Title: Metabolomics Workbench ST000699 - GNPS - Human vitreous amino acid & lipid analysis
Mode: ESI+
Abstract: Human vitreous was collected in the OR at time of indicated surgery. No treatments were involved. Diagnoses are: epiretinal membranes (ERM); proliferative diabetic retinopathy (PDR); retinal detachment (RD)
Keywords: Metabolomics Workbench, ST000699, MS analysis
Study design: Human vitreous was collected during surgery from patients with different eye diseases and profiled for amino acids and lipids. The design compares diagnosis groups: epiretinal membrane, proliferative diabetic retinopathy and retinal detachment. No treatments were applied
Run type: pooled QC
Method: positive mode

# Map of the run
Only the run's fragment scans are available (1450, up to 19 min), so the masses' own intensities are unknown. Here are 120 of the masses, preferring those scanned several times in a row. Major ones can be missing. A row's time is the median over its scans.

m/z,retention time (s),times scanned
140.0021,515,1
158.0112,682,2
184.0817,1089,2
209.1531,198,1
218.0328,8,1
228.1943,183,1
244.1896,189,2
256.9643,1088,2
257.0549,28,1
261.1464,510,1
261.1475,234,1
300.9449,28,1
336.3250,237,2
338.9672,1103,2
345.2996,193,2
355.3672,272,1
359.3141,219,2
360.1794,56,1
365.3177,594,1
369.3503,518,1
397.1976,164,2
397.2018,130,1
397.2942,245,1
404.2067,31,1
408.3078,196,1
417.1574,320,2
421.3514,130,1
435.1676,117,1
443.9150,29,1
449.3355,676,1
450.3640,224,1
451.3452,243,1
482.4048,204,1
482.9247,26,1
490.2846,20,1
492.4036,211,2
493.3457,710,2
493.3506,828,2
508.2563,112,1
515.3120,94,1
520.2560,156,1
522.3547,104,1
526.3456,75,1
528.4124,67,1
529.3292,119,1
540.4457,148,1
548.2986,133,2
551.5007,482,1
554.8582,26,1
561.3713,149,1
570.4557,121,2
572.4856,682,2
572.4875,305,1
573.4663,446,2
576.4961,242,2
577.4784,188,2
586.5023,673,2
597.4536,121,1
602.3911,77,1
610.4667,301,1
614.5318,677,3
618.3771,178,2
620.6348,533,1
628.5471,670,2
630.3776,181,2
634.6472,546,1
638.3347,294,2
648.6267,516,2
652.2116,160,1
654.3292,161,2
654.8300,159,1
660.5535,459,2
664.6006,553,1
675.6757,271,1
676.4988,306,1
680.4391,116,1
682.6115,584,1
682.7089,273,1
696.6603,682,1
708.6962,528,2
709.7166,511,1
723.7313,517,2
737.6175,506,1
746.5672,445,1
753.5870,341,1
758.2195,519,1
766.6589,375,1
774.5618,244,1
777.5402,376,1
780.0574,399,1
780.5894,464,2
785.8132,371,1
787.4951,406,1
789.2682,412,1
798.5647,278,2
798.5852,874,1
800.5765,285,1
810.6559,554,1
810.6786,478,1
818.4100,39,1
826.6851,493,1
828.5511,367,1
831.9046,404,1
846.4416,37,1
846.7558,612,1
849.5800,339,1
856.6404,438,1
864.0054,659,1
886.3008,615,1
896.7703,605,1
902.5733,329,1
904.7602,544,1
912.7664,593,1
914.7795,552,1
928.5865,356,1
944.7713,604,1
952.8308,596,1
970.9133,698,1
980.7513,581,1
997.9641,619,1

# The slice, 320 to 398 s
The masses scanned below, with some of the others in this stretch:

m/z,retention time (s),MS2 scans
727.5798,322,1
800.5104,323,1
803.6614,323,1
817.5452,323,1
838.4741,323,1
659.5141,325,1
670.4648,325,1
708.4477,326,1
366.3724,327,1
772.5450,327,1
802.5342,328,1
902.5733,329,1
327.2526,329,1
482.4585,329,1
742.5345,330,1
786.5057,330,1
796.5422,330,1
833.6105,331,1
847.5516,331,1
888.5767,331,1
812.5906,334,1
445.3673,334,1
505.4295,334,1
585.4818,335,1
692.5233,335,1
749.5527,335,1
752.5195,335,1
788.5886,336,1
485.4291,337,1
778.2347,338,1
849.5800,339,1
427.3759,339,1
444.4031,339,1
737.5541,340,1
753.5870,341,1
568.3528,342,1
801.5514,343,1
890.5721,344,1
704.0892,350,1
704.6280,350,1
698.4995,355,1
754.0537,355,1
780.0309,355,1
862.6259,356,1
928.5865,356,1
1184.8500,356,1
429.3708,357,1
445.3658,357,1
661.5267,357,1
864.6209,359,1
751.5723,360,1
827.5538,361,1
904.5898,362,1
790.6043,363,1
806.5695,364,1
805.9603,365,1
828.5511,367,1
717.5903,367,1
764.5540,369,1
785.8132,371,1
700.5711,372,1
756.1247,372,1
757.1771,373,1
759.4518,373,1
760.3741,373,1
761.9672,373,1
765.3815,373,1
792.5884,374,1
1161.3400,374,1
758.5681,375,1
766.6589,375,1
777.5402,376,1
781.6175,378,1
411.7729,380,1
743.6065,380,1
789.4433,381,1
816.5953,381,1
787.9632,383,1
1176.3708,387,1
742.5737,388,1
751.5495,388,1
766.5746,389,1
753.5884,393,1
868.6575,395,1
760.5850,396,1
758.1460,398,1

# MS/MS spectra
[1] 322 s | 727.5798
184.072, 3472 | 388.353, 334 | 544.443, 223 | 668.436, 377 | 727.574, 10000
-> Ion C41H80N2O6P+, likely [M+H]+ of C41H79N2O6P; structure open. (p = 0.80).
Fragment ions: m/z 184.072 C5H15NO4P+; m/z 727.574 C41H80N2O6P+ (precursor)

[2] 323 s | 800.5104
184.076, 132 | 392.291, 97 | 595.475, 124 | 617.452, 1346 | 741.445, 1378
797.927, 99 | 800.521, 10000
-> A weak lead: PC 36:6, C44H76NO8P, [M+Na]+. (p = 0.60).
Fragment ions: m/z 184.076 C12H10NO+; m/z 741.445 C41H67NaO8P+ (C3H9N lost); m/z 800.521 C44H76NNaO8P+ (precursor)

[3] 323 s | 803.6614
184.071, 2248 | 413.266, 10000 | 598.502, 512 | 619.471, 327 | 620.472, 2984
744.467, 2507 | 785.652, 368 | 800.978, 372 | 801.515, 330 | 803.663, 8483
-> A weak lead: SM 40:1;O3, C45H91N2O7P, [M+H]+. (p = 0.63)

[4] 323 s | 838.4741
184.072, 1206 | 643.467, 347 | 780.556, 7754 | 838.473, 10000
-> Ion formula probably C48H69KN3O7+. This ion alone may not settle the call.

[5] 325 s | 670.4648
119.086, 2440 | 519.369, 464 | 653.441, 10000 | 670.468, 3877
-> Ion C40H64NO7+, likely [M+NH4]+ of C40H60O7; structure open. (p = 0.79).
Fragment ions: m/z 119.086 C9H11+; m/z 519.369 C31H51O6+; m/z 653.441 C40H61O7+ (NH3 lost); m/z 670.468 C40H64NO7+ (precursor)

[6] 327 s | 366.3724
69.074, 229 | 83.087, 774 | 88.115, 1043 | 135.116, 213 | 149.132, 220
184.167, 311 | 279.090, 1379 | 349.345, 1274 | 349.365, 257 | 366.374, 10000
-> Composition C24H48NO+; not identified further. A better scan would help confirm this.

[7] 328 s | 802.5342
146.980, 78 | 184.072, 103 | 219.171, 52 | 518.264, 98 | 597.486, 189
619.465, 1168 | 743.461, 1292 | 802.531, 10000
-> Probably PC 36:5, C44H78NO8P, as [M+Na]+. (p = 0.86).
Fragment ions: m/z 518.264 C26H42NNaO6P+; m/z 743.461 C41H69NaO8P+ (C3H9N lost); m/z 802.531 C44H78NNaO8P+ (precursor)

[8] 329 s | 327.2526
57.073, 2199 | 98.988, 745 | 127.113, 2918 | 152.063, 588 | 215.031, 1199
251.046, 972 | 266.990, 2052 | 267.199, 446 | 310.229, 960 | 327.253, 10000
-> Ion formula probably C19H35O4+. A better scan would help confirm this.

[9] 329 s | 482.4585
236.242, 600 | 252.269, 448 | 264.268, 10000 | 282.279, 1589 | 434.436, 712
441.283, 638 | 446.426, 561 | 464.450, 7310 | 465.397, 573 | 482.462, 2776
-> ceramide; Cer 18:1;O2/12:0; C30H59NO3; [M+H]+.
Fragment ions: m/z 252.269 C17H34N+; m/z 264.268 C18H34N+; m/z 282.279 C18H36NO+; m/z 434.436 C29H56NO+ (CH4O2 lost); m/z 464.450 C30H58NO2+ (H2O lost); m/z 482.462 C30H60NO3+ (precursor)

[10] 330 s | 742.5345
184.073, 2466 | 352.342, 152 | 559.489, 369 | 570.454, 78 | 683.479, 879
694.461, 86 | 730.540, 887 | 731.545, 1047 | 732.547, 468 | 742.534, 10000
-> Ion formula probably C41H77NO8P+. (p = 0.70).
Fragment ions: m/z 184.073 C5H15NO4P+; m/z 742.534 C41H77NO8P+ (precursor)

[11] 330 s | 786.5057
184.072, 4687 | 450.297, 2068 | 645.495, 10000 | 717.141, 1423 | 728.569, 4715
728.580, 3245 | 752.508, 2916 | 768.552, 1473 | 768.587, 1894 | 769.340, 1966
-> Ion formula probably C45H73NO8P+.

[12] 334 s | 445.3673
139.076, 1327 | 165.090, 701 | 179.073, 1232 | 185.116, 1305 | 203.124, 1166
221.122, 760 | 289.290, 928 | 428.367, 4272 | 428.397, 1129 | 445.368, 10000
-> Ion formula probably C29H49O3+. (p = 0.56).
Fragment ions: m/z 139.076 C8H11O2+; m/z 165.090 C10H13O2+; m/z 185.116 C10H17O3+; m/z 289.290 C21H37+; m/z 445.368 C29H49O3+ (precursor)

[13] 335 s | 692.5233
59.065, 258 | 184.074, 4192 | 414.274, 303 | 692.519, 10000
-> Probably PC 29:0, C37H74NO8P, as [M+H]+. (p = 0.82)

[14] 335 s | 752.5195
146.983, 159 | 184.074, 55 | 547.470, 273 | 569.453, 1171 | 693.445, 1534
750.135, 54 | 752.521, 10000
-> Ion C40H76NNaO8P+, likely [M+Na]+ of C40H76NO8P; structure open. (p = 0.98). Likely class: Glycerophospholipids.
Fragment ions: m/z 146.983 C2H5NaO4P+; m/z 693.445 C37H67NaO8P+ (C3H9N lost); m/z 752.521 C40H76NNaO8P+ (precursor)

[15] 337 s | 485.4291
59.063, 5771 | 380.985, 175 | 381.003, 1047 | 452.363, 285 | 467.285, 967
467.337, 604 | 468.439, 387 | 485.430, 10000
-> Composition C28H57N2O4+; not identified further. This ion alone may not settle the call.

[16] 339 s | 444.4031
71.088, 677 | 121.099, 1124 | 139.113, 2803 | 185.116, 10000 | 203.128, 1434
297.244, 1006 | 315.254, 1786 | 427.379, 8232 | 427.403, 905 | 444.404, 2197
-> Ion C26H54NO4+, likely [M+NH4]+ of C26H50O4; structure open. (p = 0.99). Likely class: Fatty Acyls.
Fragment ions: m/z 139.113 C9H15O+; m/z 185.116 C10H17O3+; m/z 203.128 C10H19O4+; m/z 315.254 C18H35O4+; m/z 427.379 C26H51O4+ (NH3 lost); m/z 444.404 C26H54NO4+ (precursor)

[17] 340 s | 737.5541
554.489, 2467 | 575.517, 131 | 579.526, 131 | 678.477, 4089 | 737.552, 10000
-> Composition C40H79N2NaO6P+; not identified further.

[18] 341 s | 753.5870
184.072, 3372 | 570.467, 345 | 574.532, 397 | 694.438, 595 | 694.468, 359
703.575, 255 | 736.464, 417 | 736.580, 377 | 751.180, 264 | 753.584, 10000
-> Ion C43H82N2O6P+, likely [M+H]+ of C43H81N2O6P; structure open. A better scan would help confirm this. (p = 0.74).
Fragment ions: m/z 184.072 C5H15NO4P+; m/z 570.467 C33H65NO4P+; m/z 703.575 C39H80N2O6P+ (C4H2 lost); m/z 753.584 C43H82N2O6P+ (precursor)

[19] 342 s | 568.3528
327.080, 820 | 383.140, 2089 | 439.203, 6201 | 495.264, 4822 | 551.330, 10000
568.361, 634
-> Ion C34H51NO4P+, likely [M+NH4]+ of C34H47O4P; structure open. (p = 0.90).
Fragment ions: m/z 327.080 C18H16O4P+; m/z 383.140 C22H24O4P+; m/z 439.203 C26H32O4P+; m/z 495.264 C30H40O4P+ (C4H11N lost); m/z 551.330 C34H48O4P+ (NH3 lost); m/z 568.361 C34H51NO4P+ (precursor)
Possible structures for C34H47O4P [M+NH4]+ (probability): 22% bis(2,4-ditert-butylphenyl) phenyl phosphate, CC(C)(C)c1ccc(OP(=O)(Oc2ccccc2)Oc2ccc(C(C)(C)C)cc2C(C)(C)C)c(C(C)(C)C)c1; 12% CC(C)(C)c1ccc(OP(=O)(Oc2ccc(C(C)(C)C)cc2)Oc2ccc(C(C)(C)C)cc2C(C)(C)C)cc1 (in silico); 66% something else

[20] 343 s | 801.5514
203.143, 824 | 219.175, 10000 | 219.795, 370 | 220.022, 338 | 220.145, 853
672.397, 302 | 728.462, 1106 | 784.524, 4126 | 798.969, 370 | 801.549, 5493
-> Tentatively Irganox 3114, CC(C)(C)c1cc(Cn2c(=O)n(Cc3cc(C(C)(C)C)c(O)c(C(C)(C)C)c3)c(=O)n(Cc3cc(C(C)(C)C)c(O)c(C(C)(C)C)c3)c2=O)cc(C(C)(C)C)c1O (C48H69N3O6, [M+NH4]+). (p = 0.66). Likely class: Benzene and substituted derivatives.
Fragment ions: m/z 203.143 C14H19O+; m/z 219.175 C15H23O+; m/z 220.145 C12H18N3O+; m/z 728.462 C44H62N3O6+ (C4H11N lost); m/z 784.524 C48H70N3O6+ (NH3 lost); m/z 801.549 C48H73N4O6+ (precursor)
Possible structures for C48H69N3O6 [M+NH4]+ (probability): 66% Irganox 3114, CC(C)(C)c1cc(Cn2c(=O)n(Cc3cc(C(C)(C)C)c(O)c(C(C)(C)C)c3)c(=O)n(Cc3cc(C(C)(C)C)c(O)c(C(C)(C)C)c3)c2=O)cc(C(C)(C)C)c1O; 34% something else

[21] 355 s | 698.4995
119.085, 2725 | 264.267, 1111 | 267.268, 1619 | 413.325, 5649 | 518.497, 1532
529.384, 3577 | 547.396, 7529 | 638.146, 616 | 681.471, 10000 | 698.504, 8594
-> Precursor loses NH3 to 681.471. Candidate ion formulas, none certain: C42H68NO7+, score 0.63. Assuming C42H68NO7+: peaks explained: 681.471 C42H65O7+, 547.396 C33H55O6+, 529.384 C33H53O5+, 518.497 C34H64NO2+, 413.325 C24H45O5+, 267.268 C18H35O+, 264.267 C18H34N+, 119.085 C9H11+.

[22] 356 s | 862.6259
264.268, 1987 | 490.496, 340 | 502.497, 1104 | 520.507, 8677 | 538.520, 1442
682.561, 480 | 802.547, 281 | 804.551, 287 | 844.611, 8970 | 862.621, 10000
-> A weak lead: Hex2Cer 34:1;O2, C46H87NO13, [M+H]+. (p = 0.67).
Fragment ions: m/z 264.268 C18H34N+; m/z 502.497 C34H64NO+; m/z 520.507 C34H66NO2+; m/z 538.520 C34H68NO3+; m/z 682.561 C40H76NO7+; m/z 844.611 C46H86NO12+ (H2O lost); m/z 862.621 C46H88NO13+ (precursor)

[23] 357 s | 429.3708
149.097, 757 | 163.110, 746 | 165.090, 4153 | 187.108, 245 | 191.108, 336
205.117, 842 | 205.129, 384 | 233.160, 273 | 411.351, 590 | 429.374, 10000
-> Candidate ion formulas, none certain: C29H49O2+, score 0.59. Assuming C29H49O2+: fragment formulas: 191.108 C12H15O2+, 165.090 C10H13O2+, 149.097 C10H13O+.

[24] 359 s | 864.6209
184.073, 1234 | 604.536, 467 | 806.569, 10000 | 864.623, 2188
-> Ion formula probably C46H88NO13+. The selected precursor is its M+2 isotope peak. (p = 0.64)

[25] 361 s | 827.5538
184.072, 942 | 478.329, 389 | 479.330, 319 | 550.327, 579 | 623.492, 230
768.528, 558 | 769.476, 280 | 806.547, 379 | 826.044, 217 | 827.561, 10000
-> Probably PC 36:6;O2, C44H76NO10P, as [M+NH4]+. (p = 0.76).
Fragment ions: m/z 184.072 C5H15NO4P+; m/z 478.329 C24H49NO6P+; m/z 550.327 C30H49NO6P+; m/z 769.476 C40H70N2O10P+ (C4H10 lost); m/z 827.561 C44H80N2O10P+ (precursor)

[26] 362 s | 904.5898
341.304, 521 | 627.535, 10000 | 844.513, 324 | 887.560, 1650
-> phosphatidylinositol; PI 38:4; C47H83O13P; [M+NH4]+.
Fragment ions: m/z 341.304 C21H41O3+; m/z 627.535 C41H71O4+; m/z 887.560 C47H84O13P+ (NH3 lost)

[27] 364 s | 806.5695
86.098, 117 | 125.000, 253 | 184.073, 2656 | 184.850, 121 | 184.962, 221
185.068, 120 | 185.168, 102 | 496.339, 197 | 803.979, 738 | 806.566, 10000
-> PC 38:6, C46H80NO8P, [M+H]+; phosphatidylcholine by its class-specific fragments.
Fragment ions: m/z 125.000 C2H6O4P+; m/z 184.073 C5H15NO4P+; m/z 806.566 C46H81NO8P+ (precursor)

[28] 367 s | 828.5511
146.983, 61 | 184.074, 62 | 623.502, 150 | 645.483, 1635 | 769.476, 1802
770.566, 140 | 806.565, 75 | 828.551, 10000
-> Appears at about the same time as scan 27, and the two masses fit one molecule, C46H80NO8P, as [M+H]+ there and [M+Na]+ here. So this ion is probably C46H80NNaO8P+.
Fragment ions: m/z 769.476 C43H71NaO8P+ (C3H9N lost); m/z 828.551 C46H80NNaO8P+ (precursor)

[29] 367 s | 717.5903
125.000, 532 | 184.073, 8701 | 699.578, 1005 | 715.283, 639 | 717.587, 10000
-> sphingomyelin; SM 35:1;O2; C40H81N2O6P; [M+H]+.
Fragment ions: m/z 125.000 C2H6O4P+; m/z 184.073 C5H15NO4P+; m/z 699.578 C40H80N2O5P+ (H2O lost); m/z 717.587 C40H82N2O6P+ (precursor)

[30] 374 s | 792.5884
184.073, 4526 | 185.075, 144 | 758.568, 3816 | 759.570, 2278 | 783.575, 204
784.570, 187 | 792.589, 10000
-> Lipid: PC O-38:6 (C46H82NO7P, [M+H]+). Only the total of carbons and double bonds is known.
Fragment ions: m/z 184.073 C5H15NO4P+; m/z 792.589 C46H83NO7P+ (precursor)

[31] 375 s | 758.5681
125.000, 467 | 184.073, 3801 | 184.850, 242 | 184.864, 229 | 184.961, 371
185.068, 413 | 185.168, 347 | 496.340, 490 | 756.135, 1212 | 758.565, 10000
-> Fragments are those of a phosphatidylcholine. Mass fits PC 34:2, C42H80NO8P, as [M+H]+.
Fragment ions: m/z 125.000 C2H6O4P+; m/z 184.073 C5H15NO4P+; m/z 496.340 C24H51NO7P+; m/z 758.565 C42H81NO8P+ (precursor)

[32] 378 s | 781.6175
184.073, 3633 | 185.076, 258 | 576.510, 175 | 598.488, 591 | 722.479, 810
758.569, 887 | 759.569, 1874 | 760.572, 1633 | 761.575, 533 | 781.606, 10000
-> A weak lead: SM 40:4;O2, C45H85N2O6P, [M+H]+.

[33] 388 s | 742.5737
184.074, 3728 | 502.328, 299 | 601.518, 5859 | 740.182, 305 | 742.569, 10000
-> Level 3: PC O-34:3 | C42H80NO7P | [M+H]+.
Fragment ions: m/z 184.074 C5H15NO4P+; m/z 502.328 C26H49NO6P+; m/z 601.518 C39H69O4+; m/z 742.569 C42H81NO7P+ (precursor)

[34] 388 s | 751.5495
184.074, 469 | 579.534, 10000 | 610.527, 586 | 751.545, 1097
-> Ion formula probably C40H80O10P+.
Fragment ions: m/z 579.534 C37H71O4+; m/z 751.545 C40H80O10P+ (precursor)

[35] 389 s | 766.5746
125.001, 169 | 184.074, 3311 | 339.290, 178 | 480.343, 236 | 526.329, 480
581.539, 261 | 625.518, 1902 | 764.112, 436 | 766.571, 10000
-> Level 3: PC O-36:5 | C44H80NO7P | [M+H]+.
Fragment ions: m/z 125.001 C2H6O4P+; m/z 184.074 C5H15NO4P+; m/z 339.290 C21H39O3+; m/z 480.343 C24H51NO6P+; m/z 526.329 C28H49NO6P+; m/z 766.571 C44H81NO7P+ (precursor)

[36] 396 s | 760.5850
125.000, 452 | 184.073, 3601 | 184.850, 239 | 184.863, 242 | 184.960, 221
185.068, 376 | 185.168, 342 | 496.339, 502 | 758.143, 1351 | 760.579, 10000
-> Level 3: PC 34:1 | C42H82NO8P | [M+H]+.
Fragment ions: m/z 125.000 C2H6O4P+; m/z 184.073 C5H15NO4P+; m/z 496.339 C24H51NO7P+; m/z 760.579 C42H83NO8P+ (precursor)

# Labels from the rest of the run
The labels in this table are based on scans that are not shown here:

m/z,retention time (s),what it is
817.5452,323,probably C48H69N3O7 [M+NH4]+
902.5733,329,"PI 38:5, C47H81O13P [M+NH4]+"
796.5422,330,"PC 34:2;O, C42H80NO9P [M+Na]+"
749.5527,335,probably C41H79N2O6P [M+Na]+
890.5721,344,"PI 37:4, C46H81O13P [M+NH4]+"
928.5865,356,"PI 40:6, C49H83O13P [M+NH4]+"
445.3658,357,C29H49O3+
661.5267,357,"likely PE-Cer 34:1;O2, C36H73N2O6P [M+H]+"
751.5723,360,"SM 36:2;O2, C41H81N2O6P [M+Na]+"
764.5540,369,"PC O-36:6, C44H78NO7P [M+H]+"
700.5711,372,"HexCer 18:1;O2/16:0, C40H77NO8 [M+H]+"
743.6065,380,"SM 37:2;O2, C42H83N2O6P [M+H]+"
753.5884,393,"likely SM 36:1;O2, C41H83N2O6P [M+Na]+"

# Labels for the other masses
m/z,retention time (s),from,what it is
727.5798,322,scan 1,probably C41H79N2O6P [M+H]+
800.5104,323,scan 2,"tentatively PC 36:6, C44H76NO8P [M+Na]+"
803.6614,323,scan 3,"tentatively SM 40:1;O3, C45H91N2O7P [M+H]+"
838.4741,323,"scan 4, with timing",probably [M+K]+ of the molecule that gives 817.5452 (C48H69N3O7)
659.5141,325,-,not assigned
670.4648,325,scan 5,probably C40H60O7 [M+NH4]+
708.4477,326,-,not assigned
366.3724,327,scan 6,probably C24H48NO+
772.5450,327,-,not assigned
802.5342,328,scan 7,"likely PC 36:5, C44H78NO8P [M+Na]+"
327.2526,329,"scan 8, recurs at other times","tentatively C19H35O4+ (perhaps background, or a peak's tail)"
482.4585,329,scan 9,"Cer 18:1;O2/12:0, C30H59NO3 [M+H]+"
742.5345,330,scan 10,tentatively C41H77NO8P+
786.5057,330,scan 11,tentatively C45H73NO8P+
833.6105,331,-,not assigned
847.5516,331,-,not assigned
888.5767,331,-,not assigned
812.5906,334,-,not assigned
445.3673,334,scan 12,tentatively C29H49O3+
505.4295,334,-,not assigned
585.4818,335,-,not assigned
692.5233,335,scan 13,"likely PC 29:0, C37H74NO8P [M+H]+"
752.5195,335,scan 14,probably C40H76NO8P [M+Na]+
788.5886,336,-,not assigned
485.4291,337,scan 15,probably C28H57N2O4+
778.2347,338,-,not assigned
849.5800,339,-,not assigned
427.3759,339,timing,probably [M+H]+ of the molecule that gives 444.4031 (C26H50O4)
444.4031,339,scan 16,probably C26H50O4 [M+NH4]+
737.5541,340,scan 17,probably C40H79N2NaO6P+
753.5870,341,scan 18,probably C43H81N2O6P [M+H]+
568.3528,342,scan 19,probably C34H47O4P [M+NH4]+
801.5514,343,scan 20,"tentatively Irganox 3114, C48H69N3O6 [M+NH4]+, usually a lab contaminant"
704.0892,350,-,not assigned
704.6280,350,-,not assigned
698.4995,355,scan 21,not assigned
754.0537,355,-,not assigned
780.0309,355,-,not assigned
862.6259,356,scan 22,"tentatively Hex2Cer 34:1;O2, C46H87NO13 [M+H]+"
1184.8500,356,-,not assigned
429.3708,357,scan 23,not assigned
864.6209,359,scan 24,perhaps an isotope peak of C46H88NO13+
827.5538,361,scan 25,"likely PC 36:6;O2, C44H76NO10P [M+NH4]+"
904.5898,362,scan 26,"PI 38:4, C47H83O13P [M+NH4]+"
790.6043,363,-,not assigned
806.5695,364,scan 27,"PC 38:6, C46H80NO8P [M+H]+"
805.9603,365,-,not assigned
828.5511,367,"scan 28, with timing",probably [M+Na]+ of the molecule that gives 806.5695 (PC 38:6)
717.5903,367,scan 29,"SM 35:1;O2, C40H81N2O6P [M+H]+"
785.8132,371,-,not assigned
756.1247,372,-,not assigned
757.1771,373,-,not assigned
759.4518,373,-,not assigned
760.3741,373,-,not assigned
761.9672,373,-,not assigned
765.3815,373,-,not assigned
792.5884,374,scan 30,"PC O-38:6, C46H82NO7P [M+H]+"
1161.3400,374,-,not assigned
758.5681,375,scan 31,"PC 34:2, C42H80NO8P [M+H]+"
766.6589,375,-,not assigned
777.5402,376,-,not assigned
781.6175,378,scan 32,"tentatively SM 40:4;O2, C45H85N2O6P [M+H]+"
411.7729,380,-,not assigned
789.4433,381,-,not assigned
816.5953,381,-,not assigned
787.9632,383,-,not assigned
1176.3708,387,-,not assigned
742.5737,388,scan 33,"PC O-34:3, C42H80NO7P [M+H]+"
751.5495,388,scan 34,tentatively C40H80O10P+
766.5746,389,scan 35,"PC O-36:5, C44H80NO7P [M+H]+"
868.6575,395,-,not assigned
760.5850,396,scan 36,"PC 34:1, C42H82NO8P [M+H]+"
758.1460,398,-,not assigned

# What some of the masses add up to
- At 323 s, 2 masses probably come from one molecule, C48H69N3O7: 817.5452 [M+NH4]+ and 838.4741 [M+K]+.
- At 339 s, 2 masses probably come from one molecule, C26H50O4: 444.4031 [M+NH4]+ and 427.3759 [M+H]+.
- At 364 s, 2 masses probably come from one molecule, PC 38:6 (C46H80NO8P): 806.5695 [M+H]+ and 828.5511 [M+Na]+.